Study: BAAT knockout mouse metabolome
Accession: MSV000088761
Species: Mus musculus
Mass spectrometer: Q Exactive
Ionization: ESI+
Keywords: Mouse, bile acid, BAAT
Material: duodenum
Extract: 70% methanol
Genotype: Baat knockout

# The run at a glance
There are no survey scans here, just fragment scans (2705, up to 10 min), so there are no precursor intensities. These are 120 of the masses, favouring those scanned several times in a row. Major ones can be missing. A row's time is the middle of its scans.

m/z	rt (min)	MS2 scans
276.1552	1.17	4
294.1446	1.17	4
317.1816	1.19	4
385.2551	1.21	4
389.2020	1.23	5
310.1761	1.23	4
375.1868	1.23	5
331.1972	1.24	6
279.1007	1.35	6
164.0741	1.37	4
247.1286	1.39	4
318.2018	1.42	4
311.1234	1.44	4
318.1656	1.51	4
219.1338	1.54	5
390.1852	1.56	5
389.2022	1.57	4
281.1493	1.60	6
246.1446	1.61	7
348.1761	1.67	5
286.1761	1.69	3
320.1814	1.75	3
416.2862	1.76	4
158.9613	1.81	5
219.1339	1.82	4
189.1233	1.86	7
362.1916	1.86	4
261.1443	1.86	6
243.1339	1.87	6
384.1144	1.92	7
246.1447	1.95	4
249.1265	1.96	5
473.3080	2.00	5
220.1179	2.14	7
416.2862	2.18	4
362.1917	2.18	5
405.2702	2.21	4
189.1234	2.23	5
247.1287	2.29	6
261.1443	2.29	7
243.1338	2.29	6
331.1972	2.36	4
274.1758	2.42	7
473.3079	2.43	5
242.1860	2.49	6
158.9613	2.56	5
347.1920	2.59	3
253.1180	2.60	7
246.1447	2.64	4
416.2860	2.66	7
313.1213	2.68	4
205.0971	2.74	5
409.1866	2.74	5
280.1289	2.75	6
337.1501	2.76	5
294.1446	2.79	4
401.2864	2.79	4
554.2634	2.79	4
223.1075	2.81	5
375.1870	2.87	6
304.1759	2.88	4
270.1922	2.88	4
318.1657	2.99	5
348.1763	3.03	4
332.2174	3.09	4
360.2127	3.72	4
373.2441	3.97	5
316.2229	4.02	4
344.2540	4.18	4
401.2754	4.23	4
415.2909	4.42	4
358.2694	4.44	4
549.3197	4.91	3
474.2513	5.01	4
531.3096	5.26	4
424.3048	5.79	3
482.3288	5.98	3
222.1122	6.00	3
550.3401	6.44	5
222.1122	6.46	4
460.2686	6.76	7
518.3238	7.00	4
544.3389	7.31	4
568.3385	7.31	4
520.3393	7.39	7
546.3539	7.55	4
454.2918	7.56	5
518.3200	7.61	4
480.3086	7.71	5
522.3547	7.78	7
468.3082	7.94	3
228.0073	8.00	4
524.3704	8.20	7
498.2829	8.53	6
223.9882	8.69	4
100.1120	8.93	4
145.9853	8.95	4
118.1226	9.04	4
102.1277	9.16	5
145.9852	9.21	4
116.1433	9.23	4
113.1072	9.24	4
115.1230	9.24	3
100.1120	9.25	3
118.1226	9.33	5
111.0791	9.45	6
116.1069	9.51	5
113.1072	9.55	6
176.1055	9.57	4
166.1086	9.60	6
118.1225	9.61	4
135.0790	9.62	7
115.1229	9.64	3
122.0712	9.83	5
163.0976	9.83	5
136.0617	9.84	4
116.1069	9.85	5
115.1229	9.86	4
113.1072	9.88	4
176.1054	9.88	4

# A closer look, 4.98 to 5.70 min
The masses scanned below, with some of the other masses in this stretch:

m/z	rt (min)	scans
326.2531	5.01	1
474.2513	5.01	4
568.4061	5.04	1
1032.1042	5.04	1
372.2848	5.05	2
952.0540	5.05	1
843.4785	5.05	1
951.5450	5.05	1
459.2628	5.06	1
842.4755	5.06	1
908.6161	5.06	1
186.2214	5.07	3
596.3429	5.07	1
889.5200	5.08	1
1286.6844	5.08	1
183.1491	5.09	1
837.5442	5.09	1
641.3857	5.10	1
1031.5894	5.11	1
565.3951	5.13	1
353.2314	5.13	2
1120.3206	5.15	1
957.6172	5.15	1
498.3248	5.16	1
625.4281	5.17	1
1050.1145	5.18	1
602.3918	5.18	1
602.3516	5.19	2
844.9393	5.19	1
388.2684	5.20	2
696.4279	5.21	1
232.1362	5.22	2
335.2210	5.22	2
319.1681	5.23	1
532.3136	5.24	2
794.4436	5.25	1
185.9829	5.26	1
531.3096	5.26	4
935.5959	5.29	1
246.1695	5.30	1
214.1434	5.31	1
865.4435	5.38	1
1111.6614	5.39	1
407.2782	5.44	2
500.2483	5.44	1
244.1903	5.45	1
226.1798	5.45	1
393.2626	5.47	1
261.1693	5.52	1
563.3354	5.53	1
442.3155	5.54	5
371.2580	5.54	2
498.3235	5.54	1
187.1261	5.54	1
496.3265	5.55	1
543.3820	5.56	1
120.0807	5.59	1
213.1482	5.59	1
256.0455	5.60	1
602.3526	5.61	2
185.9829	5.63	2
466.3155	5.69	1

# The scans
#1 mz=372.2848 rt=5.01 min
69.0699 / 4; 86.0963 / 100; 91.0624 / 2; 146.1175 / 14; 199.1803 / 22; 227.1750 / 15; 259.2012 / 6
C19H38N3O4+; most likely C19H37N3O4 as [M+H]+. No structure assigned. Confidence 0.99.
Assigned peaks:
- 86.0963 C5H12N+
- 146.1175 C7H16NO2+
- 199.1803 C11H23N2O+
- 227.1750 C12H23N2O2+
- 259.2012 C13H27N2O3+

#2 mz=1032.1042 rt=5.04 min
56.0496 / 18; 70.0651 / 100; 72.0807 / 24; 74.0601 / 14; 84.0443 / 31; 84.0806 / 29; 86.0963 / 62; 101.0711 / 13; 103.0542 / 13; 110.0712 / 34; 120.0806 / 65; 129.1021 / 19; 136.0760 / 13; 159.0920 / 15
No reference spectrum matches. No confident formula. Fragments with one fitting formula: 159.0920 C10H11N2+, 136.0760 C8H10NO+, 129.1021 C6H13N2O+, 120.0806 C8H10N+, 110.0712 C5H8N3+, 103.0542 C8H7+, 101.0711 C4H9N2O+, 86.0963 C5H12N+, 84.0806 C5H10N+, 84.0443 C4H6NO+, 74.0601 C3H8NO+, 72.0807 C4H10N+, 70.0651 C4H8N+, 56.0496 C3H6N+. Possible markers: 159.0920 (tryptophan immonium), 120.0806 (phenylalanine immonium), 110.0712 (histidine immonium).

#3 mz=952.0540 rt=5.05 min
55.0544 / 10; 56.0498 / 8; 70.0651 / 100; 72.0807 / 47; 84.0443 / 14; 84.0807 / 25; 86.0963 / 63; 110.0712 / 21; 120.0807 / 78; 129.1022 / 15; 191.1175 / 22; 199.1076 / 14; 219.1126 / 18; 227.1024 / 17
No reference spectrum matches. No confident formula. Fragments with one fitting formula: 129.1022 C6H13N2O+, 120.0807 C8H10N+, 110.0712 C5H8N3+, 86.0963 C5H12N+, 84.0807 C5H10N+, 84.0443 C4H6NO+, 72.0807 C4H10N+, 70.0651 C4H8N+, 56.0498 C3H6N+, 55.0544 C4H7+. Possible markers: 120.0807 (phenylalanine immonium), 110.0712 (histidine immonium), 86.0963 (leucine or isoleucine immonium).

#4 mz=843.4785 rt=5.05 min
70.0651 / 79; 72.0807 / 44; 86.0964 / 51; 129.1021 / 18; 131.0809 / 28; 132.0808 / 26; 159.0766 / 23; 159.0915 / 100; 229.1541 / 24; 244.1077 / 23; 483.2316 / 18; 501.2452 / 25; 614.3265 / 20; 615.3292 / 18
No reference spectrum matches. No confident formula. Fragments with one fitting formula: 159.0915 C10H11N2+, 159.0766 C6H11N2O3+, 132.0808 C9H10N+, 131.0809 C5H11N2O2+, 129.1021 C6H13N2O+, 86.0964 C5H12N+, 72.0807 C4H10N+, 70.0651 C4H8N+. Possible markers: 159.0915 (tryptophan immonium), 86.0964 (leucine or isoleucine immonium), 70.0651 (proline immonium).

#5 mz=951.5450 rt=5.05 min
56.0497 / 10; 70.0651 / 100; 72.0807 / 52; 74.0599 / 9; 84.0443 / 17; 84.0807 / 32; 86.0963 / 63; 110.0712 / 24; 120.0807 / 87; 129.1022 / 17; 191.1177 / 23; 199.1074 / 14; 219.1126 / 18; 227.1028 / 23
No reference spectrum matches. No confident formula. Fragments with one fitting formula: 129.1022 C6H13N2O+, 120.0807 C8H10N+, 110.0712 C5H8N3+, 86.0963 C5H12N+, 84.0807 C5H10N+, 84.0443 C4H6NO+, 74.0599 C3H8NO+, 72.0807 C4H10N+, 70.0651 C4H8N+, 56.0497 C3H6N+. Possible markers: 120.0807 (phenylalanine immonium), 110.0712 (histidine immonium), 86.0963 (leucine or isoleucine immonium).

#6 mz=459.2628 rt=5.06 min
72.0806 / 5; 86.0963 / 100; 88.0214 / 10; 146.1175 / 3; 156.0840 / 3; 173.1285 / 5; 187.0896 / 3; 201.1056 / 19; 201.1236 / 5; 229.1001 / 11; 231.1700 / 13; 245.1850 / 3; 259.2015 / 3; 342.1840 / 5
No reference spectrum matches. Candidate ion formulas, none certain: C21H39N4O5S+, score 0.51. If right, neutral C21H38N4O5S, [M+H]+. If C21H39N4O5S+: assigned product ions: 342.1840 C16H28N3O3S+, 231.1700 C11H23N2O3+, 201.1236 C9H17N2O3+, 201.1056 C9H17N2OS+, 173.1285 C8H17N2O2+, 88.0214 C3H6NS+, 86.0963 C5H12N+, 72.0806 C4H10N+.

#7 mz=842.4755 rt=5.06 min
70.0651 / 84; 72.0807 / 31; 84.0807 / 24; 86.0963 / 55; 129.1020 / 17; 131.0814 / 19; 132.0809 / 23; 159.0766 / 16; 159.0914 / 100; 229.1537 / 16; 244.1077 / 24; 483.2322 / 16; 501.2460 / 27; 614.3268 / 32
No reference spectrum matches. No confident formula. Fragments with one fitting formula: 159.0914 C10H11N2+, 159.0766 C6H11N2O3+, 132.0809 C9H10N+, 131.0814 C5H11N2O2+, 129.1020 C6H13N2O+, 86.0963 C5H12N+, 84.0807 C5H10N+, 72.0807 C4H10N+, 70.0651 C4H8N+. Possible markers: 159.0914 (tryptophan immonium), 86.0963 (leucine or isoleucine immonium), 84.0807 (lysine or pipecolate immonium).

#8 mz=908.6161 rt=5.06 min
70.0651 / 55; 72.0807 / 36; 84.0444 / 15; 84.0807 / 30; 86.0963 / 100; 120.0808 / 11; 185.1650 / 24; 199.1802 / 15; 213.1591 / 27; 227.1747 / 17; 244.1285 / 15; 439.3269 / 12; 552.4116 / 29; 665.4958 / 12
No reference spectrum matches. No confident formula. Fragments with one fitting formula: 120.0808 C8H10N+, 86.0963 C5H12N+, 84.0807 C5H10N+, 84.0444 C4H6NO+, 72.0807 C4H10N+, 70.0651 C4H8N+. Possible markers: 86.0963 (leucine or isoleucine immonium), 84.0807 (lysine or pipecolate immonium), 84.0444 (glutamate or glutamine fragment).

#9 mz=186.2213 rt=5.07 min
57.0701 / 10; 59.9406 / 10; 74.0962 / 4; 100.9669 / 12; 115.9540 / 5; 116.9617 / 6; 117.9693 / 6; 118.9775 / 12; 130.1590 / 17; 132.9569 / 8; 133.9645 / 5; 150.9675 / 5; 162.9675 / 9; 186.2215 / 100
Composition C12H28N+; not identified further.

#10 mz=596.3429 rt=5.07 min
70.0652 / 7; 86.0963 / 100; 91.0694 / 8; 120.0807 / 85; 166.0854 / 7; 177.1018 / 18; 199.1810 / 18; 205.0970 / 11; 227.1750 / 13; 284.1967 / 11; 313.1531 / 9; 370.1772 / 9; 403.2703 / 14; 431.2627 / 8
Ion formula probably C32H46N5O6+. Confidence 0.76.
Assigned peaks:
- 70.0652 C4H8N+
- 86.0963 C5H12N+
- 120.0807 C8H10N+
- 166.0854 C9H12NO2+
- 177.1018 C10H13N2O+
- 199.1810 C11H23N2O+
- 205.0970 C11H13N2O2+
- 227.1750 C12H23N2O2+
- 284.1967 C14H26N3O3+
- 403.2703 C22H35N4O3+

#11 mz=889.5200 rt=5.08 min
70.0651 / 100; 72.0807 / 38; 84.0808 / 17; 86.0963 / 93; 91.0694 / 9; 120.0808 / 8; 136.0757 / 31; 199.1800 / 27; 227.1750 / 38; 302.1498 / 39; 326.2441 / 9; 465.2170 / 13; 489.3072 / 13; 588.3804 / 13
[M+H]+ of C47H68N8O9; a weak lead is CC(C)CC(N)C(=O)NC(CC(C)C)C(=O)NC(C(=O)NC(C(=O)NC(Cc1ccc(O)cc1)C(=O)N1CCCC1C(=O)NC(Cc1c[nH]c2ccccc12)C(=O)O)C(C)C)C(C)C or something close to it. Confidence 0.61.
Assigned peaks:
- 70.0651 C4H8N+
- 72.0807 C4H10N+
- 84.0808 C5H10N+
- 86.0963 C5H12N+
- 120.0808 C8H10N+
- 136.0757 C8H10NO+
- 199.1800 C11H23N2O+
- 227.1750 C12H23N2O2+
- 302.1498 C16H20N3O3+
- 326.2441 C17H32N3O3+
- 465.2170 C30H29N2O3+

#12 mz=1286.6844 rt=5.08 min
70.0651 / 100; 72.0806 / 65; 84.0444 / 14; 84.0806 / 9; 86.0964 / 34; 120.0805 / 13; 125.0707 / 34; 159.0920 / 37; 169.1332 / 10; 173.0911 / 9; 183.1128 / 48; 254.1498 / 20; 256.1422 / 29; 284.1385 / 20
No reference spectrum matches. No confident formula. Fragments with one fitting formula: 169.1332 C9H17N2O+, 159.0920 C10H11N2+, 125.0707 C6H9N2O+, 120.0805 C8H10N+, 86.0964 C5H12N+, 84.0806 C5H10N+, 84.0444 C4H6NO+, 72.0806 C4H10N+, 70.0651 C4H8N+. Possible markers: 159.0920 (tryptophan immonium), 86.0964 (leucine or isoleucine immonium), 70.0651 (proline immonium).

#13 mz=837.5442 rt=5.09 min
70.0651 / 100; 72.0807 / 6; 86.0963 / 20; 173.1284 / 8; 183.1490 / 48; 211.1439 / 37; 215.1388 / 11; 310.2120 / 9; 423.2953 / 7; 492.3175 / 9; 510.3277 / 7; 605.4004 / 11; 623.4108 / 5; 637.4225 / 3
Ion formula probably C41H73N8O10+. Confidence 0.69.
Assigned peaks:
- 70.0651 C4H8N+
- 72.0807 C4H10N+
- 86.0963 C5H12N+
- 173.1284 C8H17N2O2+
- 183.1490 C10H19N2O+
- 211.1439 C11H19N2O2+
- 215.1388 C10H19N2O3+
- 310.2120 C16H28N3O3+
- 623.4108 C31H55N6O7+

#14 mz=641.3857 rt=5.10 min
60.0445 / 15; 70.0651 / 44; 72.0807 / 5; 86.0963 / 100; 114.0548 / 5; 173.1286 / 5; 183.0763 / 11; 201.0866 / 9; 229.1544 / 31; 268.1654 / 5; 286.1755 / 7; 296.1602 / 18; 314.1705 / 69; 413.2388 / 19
C30H53N6O9+; most likely C30H52N6O9 as [M+H]+. No structure assigned. Confidence 0.80.
Assigned peaks:
- 60.0445 C2H6NO+
- 70.0651 C4H8N+
- 72.0807 C4H10N+
- 86.0963 C5H12N+
- 114.0548 C5H8NO2+
- 173.1286 C8H17N2O2+
- 183.0763 C8H11N2O3+
- 201.0866 C8H13N2O4+
- 229.1544 C11H21N2O3+
- 268.1654 C13H22N3O3+
- 286.1755 C13H24N3O4+
- 296.1602 C14H22N3O4+
- 314.1705 C14H24N3O5+
- 413.2388 C19H33N4O6+

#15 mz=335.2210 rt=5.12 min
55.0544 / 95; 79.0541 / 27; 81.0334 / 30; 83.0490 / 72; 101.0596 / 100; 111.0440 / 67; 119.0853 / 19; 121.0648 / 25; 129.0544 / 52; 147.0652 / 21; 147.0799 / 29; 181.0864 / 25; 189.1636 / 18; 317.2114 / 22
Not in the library, but it fragments like a known compound (CCC=CCC(O)C=CC1C(O)CC2OC(=CCCCC(=O)O)CC21) offset by -15.9949 = -O. So [M+H]+ of C20H30O4. The formula is firmer than the structure.
Assigned peaks:
- 55.0544 C4H7+
- 79.0541 C6H7+
- 83.0490 C5H7O+
- 101.0596 C5H9O2+
- 111.0440 C6H7O2+
- 119.0853 C9H11+
- 121.0648 C8H9O+
- 129.0544 C6H9O3+
- 147.0652 C6H11O4+
- 147.0799 C10H11O+
- 181.0864 C10H13O3+
- 317.2114 C20H29O3+ loss of H2O

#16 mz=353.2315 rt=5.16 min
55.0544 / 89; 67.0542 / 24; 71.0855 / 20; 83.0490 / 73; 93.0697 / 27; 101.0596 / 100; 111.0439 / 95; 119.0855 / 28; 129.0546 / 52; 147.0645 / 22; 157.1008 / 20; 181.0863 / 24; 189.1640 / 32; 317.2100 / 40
Composition C20H33O5+; not identified further. Confidence 1.00.
Assigned peaks:
- 55.0544 C4H7+
- 67.0542 C5H7+
- 71.0855 C5H11+
- 83.0490 C5H7O+
- 93.0697 C7H9+
- 101.0596 C5H9O2+
- 111.0439 C6H7O2+
- 119.0855 C9H11+
- 129.0546 C6H9O3+
- 147.0645 C6H11O4+
- 157.1008 C12H13+
- 181.0863 C10H13O3+
- 189.1640 C14H21+
- 317.2100 C20H29O3+ loss of 2 H2O

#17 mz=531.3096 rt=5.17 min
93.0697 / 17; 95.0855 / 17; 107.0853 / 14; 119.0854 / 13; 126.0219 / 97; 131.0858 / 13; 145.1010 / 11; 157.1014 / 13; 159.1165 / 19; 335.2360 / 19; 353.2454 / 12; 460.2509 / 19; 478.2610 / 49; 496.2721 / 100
Level 3: related to the [M+NH4]+ ion of a known compound, CC(CCC(=O)O)C1CCC2C3C(O)CC4CC(NCCS(=O)(=O)O)CCC4(C)C3CCC12C, with +O -H2 (+13.9793 Da). Likely C26H43NO7S, observed as [M+NH4]+. The formula is firmer than the structure.
Assigned peaks:
- 93.0697 C7H9+
- 95.0855 C7H11+
- 107.0853 C8H11+
- 119.0854 C9H11+
- 126.0219 C2H8NO3S+
- 131.0858 C10H11+
- 145.1010 C11H13+
- 159.1165 C12H15+
- 353.2454 C16H37N2O4S+
- 460.2509 C26H38NO4S+
- 478.2610 C26H40NO5S+ loss of 2 H2O + NH3
- 496.2721 C26H42NO6S+ loss of H2O + NH3

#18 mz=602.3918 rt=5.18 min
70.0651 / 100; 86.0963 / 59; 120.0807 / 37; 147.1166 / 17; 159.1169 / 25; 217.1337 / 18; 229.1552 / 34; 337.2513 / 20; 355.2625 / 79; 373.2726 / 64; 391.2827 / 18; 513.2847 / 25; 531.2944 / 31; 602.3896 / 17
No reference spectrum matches. No confident formula. Fragments with one fitting formula: 159.1169 C12H15+, 147.1166 C11H15+, 120.0807 C8H10N+, 86.0963 C5H12N+, 70.0651 C4H8N+. Possible markers: 120.0807 (phenylalanine immonium), 86.0963 (leucine or isoleucine immonium), 70.0651 (proline immonium).

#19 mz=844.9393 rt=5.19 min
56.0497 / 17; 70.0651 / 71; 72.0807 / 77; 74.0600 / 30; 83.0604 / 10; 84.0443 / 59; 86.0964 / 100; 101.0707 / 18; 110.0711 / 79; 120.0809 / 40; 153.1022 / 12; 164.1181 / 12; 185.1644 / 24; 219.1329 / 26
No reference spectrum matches. No confident formula. Fragments with one fitting formula: 164.1181 C9H14N3+, 153.1022 C8H13N2O+, 120.0809 C8H10N+, 110.0711 C5H8N3+, 101.0707 C4H9N2O+, 86.0964 C5H12N+, 84.0443 C4H6NO+, 83.0604 C4H7N2+, 74.0600 C3H8NO+, 72.0807 C4H10N+, 70.0651 C4H8N+, 56.0497 C3H6N+. Possible markers: 120.0809 (phenylalanine immonium), 110.0711 (histidine immonium), 86.0964 (leucine or isoleucine immonium).

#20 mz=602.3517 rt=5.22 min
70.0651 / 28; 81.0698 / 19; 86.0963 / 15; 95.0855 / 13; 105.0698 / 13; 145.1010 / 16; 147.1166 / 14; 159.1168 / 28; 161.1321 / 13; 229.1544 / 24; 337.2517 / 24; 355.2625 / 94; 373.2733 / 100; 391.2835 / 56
Composition C30H52NO11+; not identified further. Confidence 0.99. Class: Steroids and steroid derivatives.
Assigned peaks:
- 81.0698 C6H9+
- 95.0855 C7H11+
- 105.0698 C8H9+
- 145.1010 C11H13+
- 147.1166 C11H15+
- 159.1168 C12H15+
- 161.1321 C12H17+
- 373.2733 C24H37O3+
- 391.2835 C24H39O4+

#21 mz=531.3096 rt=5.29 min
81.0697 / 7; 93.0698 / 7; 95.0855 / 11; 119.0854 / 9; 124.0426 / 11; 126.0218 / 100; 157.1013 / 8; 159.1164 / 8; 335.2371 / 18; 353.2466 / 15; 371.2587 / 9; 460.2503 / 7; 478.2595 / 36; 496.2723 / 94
C26H47N2O7S+; most likely C26H43NO7S as [M+NH4]+. No structure assigned. Confidence 0.96. Class: Steroids and steroid derivatives.
Ranked candidates for C26H43NO7S [M+NH4]+:
- 7-oxo-taurodeoxycholate, CC(CCC(=O)NCCS(=O)(=O)O)C1CCC2C3C(=O)CC4CC(O)CCC4(C)C3CC(O)C12C 0.17
- CC(CCC(=O)NCCS(=O)(=O)O)C1CCC2C3C(=O)C(O)C4CC(O)CCC4(C)C3CCC12C (in silico) 0.09
- something else 0.74
Assigned peaks:
- 81.0697 C6H9+
- 93.0698 C7H9+
- 95.0855 C7H11+
- 119.0854 C9H11+
- 124.0426 C3H10NO2S+
- 126.0218 C2H8NO3S+
- 157.1013 C12H13+
- 159.1164 C12H15+
- 371.2587 C24H35O3+
- 460.2503 C26H38NO4S+
- 496.2723 C26H42NO6S+ loss of H2O + NH3

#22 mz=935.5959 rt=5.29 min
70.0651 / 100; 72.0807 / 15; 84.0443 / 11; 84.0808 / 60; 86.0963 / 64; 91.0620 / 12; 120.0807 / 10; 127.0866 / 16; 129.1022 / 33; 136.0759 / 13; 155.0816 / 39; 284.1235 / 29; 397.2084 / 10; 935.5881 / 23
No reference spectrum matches. No confident formula. Fragments with one fitting formula: 155.0816 C7H11N2O2+, 136.0759 C8H10NO+, 129.1022 C6H13N2O+, 127.0866 C6H11N2O+, 120.0807 C8H10N+, 86.0963 C5H12N+, 84.0808 C5H10N+, 84.0443 C4H6NO+, 72.0807 C4H10N+, 70.0651 C4H8N+. Possible markers: 86.0963 (leucine or isoleucine immonium), 84.0808 (lysine or pipecolate immonium), 70.0651 (proline immonium).

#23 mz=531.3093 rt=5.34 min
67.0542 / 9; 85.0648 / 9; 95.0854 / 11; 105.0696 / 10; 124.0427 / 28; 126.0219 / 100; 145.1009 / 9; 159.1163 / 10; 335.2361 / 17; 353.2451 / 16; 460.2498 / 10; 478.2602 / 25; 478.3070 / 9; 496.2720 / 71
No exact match. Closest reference: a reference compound, CC(CCC(=O)O)C1CCC2C3C(O)CC4CC(NCCS(=O)(=O)O)CCC4(C)C3CCC12C ([M+NH4]+ 517.3306), shifted by +13.9793 (+O -H2). Likely C26H43NO7S, observed as [M+NH4]+. Treat the relationship as a lead only.
Assigned peaks:
- 95.0854 C7H11+
- 105.0696 C8H9+
- 126.0219 C2H8NO3S+
- 145.1009 C11H13+
- 159.1163 C12H15+
- 460.2498 C26H38NO4S+
- 478.2602 C26H40NO5S+ loss of 2 H2O + NH3
- 496.2720 C26H42NO6S+ loss of H2O + NH3

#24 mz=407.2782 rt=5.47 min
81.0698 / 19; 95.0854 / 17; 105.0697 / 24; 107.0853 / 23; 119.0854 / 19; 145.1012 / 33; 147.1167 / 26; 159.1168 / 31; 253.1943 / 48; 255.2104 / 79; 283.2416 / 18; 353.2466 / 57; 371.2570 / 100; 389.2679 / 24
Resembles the [M+H-H2O]+ spectrum of cholic acid (CC(CCC(=O)O)C1CCC2C3C(O)CC4CC(O)CCC4(C)C3CC(O)C12C, m/z 391.2843); the precursor differs by +O. That gives C24H39O5+. The formula is firmer than the structure.
Assigned peaks:
- 81.0698 C6H9+
- 95.0854 C7H11+
- 105.0697 C8H9+
- 107.0853 C8H11+
- 119.0854 C9H11+
- 145.1012 C11H13+
- 147.1167 C11H15+
- 159.1168 C12H15+
- 353.2466 C24H33O2+ loss of 3 H2O
- 371.2570 C24H35O3+ loss of 2 H2O
- 389.2679 C24H37O4+ loss of H2O

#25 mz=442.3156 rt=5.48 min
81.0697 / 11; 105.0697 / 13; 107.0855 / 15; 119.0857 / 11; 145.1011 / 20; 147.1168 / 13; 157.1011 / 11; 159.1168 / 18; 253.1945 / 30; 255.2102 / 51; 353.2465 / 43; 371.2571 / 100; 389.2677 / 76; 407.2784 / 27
C24H44NO6+; most likely C24H40O6 as [M+NH4]+. No structure assigned. Confidence 0.96. Class: Steroids and steroid derivatives.
Ranked candidates for C24H40O6 [M+NH4]+:
- 1b,3a,7b-Trihydroxy-5b-cholanoic acid, CC12CCC3C(C(O)CC4CC(O)CC(O)C43C)C1CCC2C(O)CCCC(=O)O 0.05
- CC(CC(O)C(=O)O)C1CC(O)C2C3C(O)CC4CC(O)CCC4(C)C3CCC12C 0.04
- CC(C(O)CC(=O)O)C1CCC2C3C(O)CC4CC(O)CCC4(C)C3CC(O)C12C 0.03
- something else 0.88
Assigned peaks:
- 81.0697 C6H9+
- 105.0697 C8H9+
- 107.0855 C8H11+
- 119.0857 C9H11+
- 145.1011 C11H13+
- 147.1168 C11H15+
- 157.1011 C12H13+
- 159.1168 C12H15+
- 353.2465 C24H33O2+
- 371.2571 C24H35O3+
- 389.2677 C24H37O4+ loss of 2 H2O + NH3
- 407.2784 C24H39O5+ loss of H2O + NH3

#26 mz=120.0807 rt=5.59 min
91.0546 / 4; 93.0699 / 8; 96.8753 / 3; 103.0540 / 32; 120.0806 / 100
Composition C8H10N+; not identified further. Confidence 1.00.
Assigned peaks:
- 91.0546 C7H7+ loss of CH3N
- 93.0699 C7H9+ loss of HCN
- 103.0540 C8H7+ loss of NH3
- 120.0806 C8H10N+ precursor

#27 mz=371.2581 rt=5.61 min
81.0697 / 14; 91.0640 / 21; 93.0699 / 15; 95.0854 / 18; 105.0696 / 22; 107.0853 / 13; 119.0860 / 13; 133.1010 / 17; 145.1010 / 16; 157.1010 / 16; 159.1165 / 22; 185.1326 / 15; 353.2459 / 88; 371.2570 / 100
Composition C24H35O3+; not identified further. Confidence 0.99.
Assigned peaks:
- 81.0697 C6H9+
- 93.0699 C7H9+
- 95.0854 C7H11+
- 105.0696 C8H9+
- 107.0853 C8H11+
- 119.0860 C9H11+
- 133.1010 C10H13+
- 145.1010 C11H13+
- 157.1010 C12H13+
- 159.1165 C12H15+
- 185.1326 C14H17+
- 353.2459 C24H33O2+ loss of H2O
- 371.2570 C24H35O3+ precursor

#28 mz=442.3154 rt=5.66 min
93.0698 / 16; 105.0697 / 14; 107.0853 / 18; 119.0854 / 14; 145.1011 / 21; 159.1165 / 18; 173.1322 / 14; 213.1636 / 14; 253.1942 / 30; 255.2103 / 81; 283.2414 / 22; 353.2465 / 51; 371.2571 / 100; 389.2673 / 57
C24H44NO6+; most likely C24H40O6 as [M+NH4]+. No structure assigned. Confidence 0.96.
Ranked candidates for C24H40O6 [M+NH4]+:
- 1b,3a,7b-Trihydroxy-5b-cholanoic acid, CC12CCC3C(C(O)CC4CC(O)CC(O)C43C)C1CCC2C(O)CCCC(=O)O 0.05
- CC(CC(O)C(=O)O)C1CC(O)C2C3C(O)CC4CC(O)CCC4(C)C3CCC12C 0.04
- CC(C(O)CC(=O)O)C1CCC2C3C(O)CC4CC(O)CCC4(C)C3CC(O)C12C 0.03
- something else 0.88
Assigned peaks:
- 93.0698 C7H9+
- 105.0697 C8H9+
- 107.0853 C8H11+
- 119.0854 C9H11+
- 145.1011 C11H13+
- 159.1165 C12H15+
- 173.1322 C13H17+
- 213.1636 C16H21+
- 283.2414 C21H31+
- 353.2465 C24H33O2+
- 371.2571 C24H35O3+
- 389.2673 C24H37O4+ loss of 2 H2O + NH3

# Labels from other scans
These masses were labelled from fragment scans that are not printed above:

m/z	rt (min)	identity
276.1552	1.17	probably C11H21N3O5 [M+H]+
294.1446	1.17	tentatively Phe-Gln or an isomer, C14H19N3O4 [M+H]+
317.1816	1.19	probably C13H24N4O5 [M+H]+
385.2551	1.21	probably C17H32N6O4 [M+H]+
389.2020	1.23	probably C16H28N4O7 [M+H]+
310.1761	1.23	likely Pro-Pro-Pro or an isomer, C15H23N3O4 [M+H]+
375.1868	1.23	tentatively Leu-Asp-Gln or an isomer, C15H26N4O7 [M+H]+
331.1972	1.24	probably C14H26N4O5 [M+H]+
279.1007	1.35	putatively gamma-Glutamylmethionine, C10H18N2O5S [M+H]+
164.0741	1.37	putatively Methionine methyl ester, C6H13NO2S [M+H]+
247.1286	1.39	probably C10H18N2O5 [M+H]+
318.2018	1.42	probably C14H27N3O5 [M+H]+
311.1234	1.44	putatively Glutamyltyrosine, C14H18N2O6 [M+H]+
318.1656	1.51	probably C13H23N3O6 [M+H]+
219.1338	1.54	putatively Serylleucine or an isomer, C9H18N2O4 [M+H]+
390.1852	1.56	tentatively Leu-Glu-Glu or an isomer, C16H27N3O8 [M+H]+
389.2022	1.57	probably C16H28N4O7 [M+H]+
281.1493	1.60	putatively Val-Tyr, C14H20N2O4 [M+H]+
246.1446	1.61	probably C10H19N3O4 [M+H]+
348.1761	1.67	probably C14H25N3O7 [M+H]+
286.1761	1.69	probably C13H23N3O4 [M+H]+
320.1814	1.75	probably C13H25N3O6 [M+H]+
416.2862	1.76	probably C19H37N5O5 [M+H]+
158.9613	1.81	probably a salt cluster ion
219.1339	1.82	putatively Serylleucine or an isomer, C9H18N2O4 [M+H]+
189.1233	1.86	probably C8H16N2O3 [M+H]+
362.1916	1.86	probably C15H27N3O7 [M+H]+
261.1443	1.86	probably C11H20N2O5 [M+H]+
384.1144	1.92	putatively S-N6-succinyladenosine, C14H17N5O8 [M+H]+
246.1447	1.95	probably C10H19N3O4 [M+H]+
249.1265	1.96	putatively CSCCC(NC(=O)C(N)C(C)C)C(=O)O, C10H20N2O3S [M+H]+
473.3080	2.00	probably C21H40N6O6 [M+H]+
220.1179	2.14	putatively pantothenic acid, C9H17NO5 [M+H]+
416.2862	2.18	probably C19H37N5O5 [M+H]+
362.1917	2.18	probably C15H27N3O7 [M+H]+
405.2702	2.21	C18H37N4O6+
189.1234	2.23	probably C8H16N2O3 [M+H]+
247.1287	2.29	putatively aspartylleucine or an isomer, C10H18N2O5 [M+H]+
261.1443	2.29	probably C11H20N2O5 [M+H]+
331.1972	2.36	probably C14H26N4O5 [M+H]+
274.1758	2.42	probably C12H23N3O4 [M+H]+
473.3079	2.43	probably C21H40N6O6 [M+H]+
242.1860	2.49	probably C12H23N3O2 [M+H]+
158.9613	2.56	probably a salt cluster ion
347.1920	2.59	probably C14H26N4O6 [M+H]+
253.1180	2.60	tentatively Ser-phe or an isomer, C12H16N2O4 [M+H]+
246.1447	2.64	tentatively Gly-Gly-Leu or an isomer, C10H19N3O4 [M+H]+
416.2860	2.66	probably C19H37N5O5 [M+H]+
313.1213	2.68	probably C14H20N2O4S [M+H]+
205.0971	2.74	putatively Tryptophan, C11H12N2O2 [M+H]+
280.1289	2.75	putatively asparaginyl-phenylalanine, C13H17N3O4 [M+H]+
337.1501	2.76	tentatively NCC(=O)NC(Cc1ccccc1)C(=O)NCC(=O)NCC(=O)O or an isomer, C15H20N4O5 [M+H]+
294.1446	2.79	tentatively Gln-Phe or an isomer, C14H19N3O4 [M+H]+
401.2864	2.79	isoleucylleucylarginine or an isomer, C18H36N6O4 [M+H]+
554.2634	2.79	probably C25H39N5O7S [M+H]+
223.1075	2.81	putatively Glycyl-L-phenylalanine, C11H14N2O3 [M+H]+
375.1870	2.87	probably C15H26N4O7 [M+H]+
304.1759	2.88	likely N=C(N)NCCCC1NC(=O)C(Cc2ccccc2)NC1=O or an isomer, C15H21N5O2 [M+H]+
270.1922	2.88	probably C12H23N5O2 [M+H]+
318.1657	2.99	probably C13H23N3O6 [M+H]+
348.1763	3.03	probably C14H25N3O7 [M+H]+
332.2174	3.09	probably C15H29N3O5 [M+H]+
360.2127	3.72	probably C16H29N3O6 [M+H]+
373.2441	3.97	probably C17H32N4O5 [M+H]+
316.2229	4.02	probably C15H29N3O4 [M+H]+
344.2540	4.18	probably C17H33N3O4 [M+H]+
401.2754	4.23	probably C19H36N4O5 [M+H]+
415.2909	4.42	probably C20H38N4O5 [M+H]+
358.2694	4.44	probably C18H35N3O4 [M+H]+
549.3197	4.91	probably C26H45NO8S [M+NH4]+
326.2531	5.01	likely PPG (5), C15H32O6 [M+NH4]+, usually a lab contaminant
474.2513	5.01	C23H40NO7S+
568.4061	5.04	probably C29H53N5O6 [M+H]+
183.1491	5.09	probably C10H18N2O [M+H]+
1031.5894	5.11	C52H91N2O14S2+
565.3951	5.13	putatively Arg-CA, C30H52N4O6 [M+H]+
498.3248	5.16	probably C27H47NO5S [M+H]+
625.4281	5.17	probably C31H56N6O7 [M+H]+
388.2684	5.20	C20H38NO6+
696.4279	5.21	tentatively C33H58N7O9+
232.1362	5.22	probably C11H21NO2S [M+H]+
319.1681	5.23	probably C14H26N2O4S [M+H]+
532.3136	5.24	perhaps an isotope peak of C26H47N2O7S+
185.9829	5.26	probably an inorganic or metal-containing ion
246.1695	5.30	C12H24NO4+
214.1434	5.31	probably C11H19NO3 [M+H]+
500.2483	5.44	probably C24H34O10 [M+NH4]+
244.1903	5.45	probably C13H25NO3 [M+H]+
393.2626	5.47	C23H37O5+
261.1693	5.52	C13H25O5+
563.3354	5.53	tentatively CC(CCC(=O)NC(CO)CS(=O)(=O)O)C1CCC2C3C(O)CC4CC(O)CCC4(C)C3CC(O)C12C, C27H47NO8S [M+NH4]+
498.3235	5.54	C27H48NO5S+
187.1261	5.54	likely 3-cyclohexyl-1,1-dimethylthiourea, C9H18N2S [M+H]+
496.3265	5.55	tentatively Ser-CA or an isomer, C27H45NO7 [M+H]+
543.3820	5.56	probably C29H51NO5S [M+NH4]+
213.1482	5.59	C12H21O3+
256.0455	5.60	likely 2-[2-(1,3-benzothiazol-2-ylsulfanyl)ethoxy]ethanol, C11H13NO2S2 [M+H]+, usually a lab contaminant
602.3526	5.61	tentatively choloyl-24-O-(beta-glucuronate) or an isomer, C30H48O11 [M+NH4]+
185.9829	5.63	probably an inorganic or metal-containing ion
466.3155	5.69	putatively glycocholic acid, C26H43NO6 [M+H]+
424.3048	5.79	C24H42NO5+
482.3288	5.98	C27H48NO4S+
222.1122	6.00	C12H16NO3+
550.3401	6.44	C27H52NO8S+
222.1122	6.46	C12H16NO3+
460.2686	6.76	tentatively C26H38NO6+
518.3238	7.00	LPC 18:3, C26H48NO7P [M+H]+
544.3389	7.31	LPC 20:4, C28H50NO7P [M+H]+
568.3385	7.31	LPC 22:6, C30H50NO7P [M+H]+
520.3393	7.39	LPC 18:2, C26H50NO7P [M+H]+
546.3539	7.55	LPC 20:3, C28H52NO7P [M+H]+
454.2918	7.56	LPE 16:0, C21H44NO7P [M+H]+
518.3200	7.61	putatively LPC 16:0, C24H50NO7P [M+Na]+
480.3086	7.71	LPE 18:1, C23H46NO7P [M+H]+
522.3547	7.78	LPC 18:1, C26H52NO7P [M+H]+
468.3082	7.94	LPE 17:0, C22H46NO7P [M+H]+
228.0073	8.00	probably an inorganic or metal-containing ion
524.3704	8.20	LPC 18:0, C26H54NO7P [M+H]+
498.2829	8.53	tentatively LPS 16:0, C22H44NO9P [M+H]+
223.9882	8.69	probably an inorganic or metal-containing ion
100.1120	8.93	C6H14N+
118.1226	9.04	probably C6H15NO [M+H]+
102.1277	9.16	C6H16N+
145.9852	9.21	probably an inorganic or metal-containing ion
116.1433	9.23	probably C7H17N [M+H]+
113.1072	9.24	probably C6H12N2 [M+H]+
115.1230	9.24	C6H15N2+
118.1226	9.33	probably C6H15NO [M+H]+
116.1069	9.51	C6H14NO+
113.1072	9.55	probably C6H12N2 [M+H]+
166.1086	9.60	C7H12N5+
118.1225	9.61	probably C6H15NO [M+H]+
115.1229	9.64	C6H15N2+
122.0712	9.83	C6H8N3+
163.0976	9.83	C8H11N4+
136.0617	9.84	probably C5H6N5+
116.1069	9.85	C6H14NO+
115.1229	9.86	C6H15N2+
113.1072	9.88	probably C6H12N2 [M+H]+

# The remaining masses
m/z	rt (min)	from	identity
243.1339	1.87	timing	probably [M+H-H2O]+ of the molecule that gives 261.1443 (C11H20N2O5)
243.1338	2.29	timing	probably [M+H-H2O]+ of the molecule that gives 261.1443 (C11H20N2O5)
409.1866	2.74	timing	probably [2M+H]+ of the molecule that gives 205.0971 (putatively Tryptophan)
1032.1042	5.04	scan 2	unknown
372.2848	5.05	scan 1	probably C19H37N3O4 [M+H]+
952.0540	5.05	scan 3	unknown
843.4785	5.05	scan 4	unknown
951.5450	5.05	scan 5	unknown
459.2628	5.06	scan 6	unknown
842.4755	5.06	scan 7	unknown
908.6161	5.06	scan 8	unknown
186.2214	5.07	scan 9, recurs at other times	probably C12H28N+ (perhaps background, or a peak's tail)
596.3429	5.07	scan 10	tentatively C32H46N5O6+
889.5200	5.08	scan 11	tentatively CC(C)CC(N)C(=O)NC(CC(C)C)C(=O)NC(C(=O)NC(C(=O)NC(Cc1ccc(O)cc1)C(=O)N1CCCC1C(=O)NC(Cc1c[nH]c2ccccc12)C(=O)O)C(C)C)C(C)C or an isomer, C47H68N8O9 [M+H]+
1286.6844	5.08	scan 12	unknown
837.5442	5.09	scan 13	tentatively C41H73N8O10+
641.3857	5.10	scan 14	probably C30H52N6O9 [M+H]+
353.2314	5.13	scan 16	C20H33O5+
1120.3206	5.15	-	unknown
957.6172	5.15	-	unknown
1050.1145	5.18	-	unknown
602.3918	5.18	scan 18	unknown
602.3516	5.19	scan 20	C30H52NO11+
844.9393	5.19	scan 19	unknown
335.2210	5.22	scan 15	probably C20H30O4 [M+H]+
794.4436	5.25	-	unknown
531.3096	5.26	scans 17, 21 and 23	probably C26H43NO7S [M+NH4]+
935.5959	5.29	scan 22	unknown
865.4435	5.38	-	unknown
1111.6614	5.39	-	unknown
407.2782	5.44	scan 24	C24H39O5+
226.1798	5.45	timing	probably [M+H-H2O]+ of the molecule that gives 244.1903 (C13H25NO3)
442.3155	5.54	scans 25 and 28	probably C24H40O6 [M+NH4]+
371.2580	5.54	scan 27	C24H35O3+
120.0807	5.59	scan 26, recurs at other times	C8H10N+ (perhaps background, or a peak's tail)
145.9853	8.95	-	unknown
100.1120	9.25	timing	probably [M+H-H2O]+ of the molecule that gives 118.1226 (C6H15NO)
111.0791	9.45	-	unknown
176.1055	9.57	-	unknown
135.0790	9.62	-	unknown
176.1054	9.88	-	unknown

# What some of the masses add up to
- At 1.86 min, 2 masses probably come from one molecule, C11H20N2O5: 261.1443 [M+H]+ and 243.1339 [M+H-H2O]+.
- At 2.29 min, 2 masses probably come from one molecule, C11H20N2O5: 261.1443 [M+H]+ and 243.1338 [M+H-H2O]+.
- At 2.74 min, 2 masses probably come from one molecule, putatively Tryptophan (C11H12N2O2): 205.0971 [M+H]+ and 409.1866 [2M+H]+.
- At 5.45 min, 2 masses probably come from one molecule, C13H25NO3: 244.1903 [M+H]+ and 226.1798 [M+H-H2O]+.
- At 9.33 min, 2 masses probably come from one molecule, C6H15NO: 118.1226 [M+H]+ and 100.1120 [M+H-H2O]+.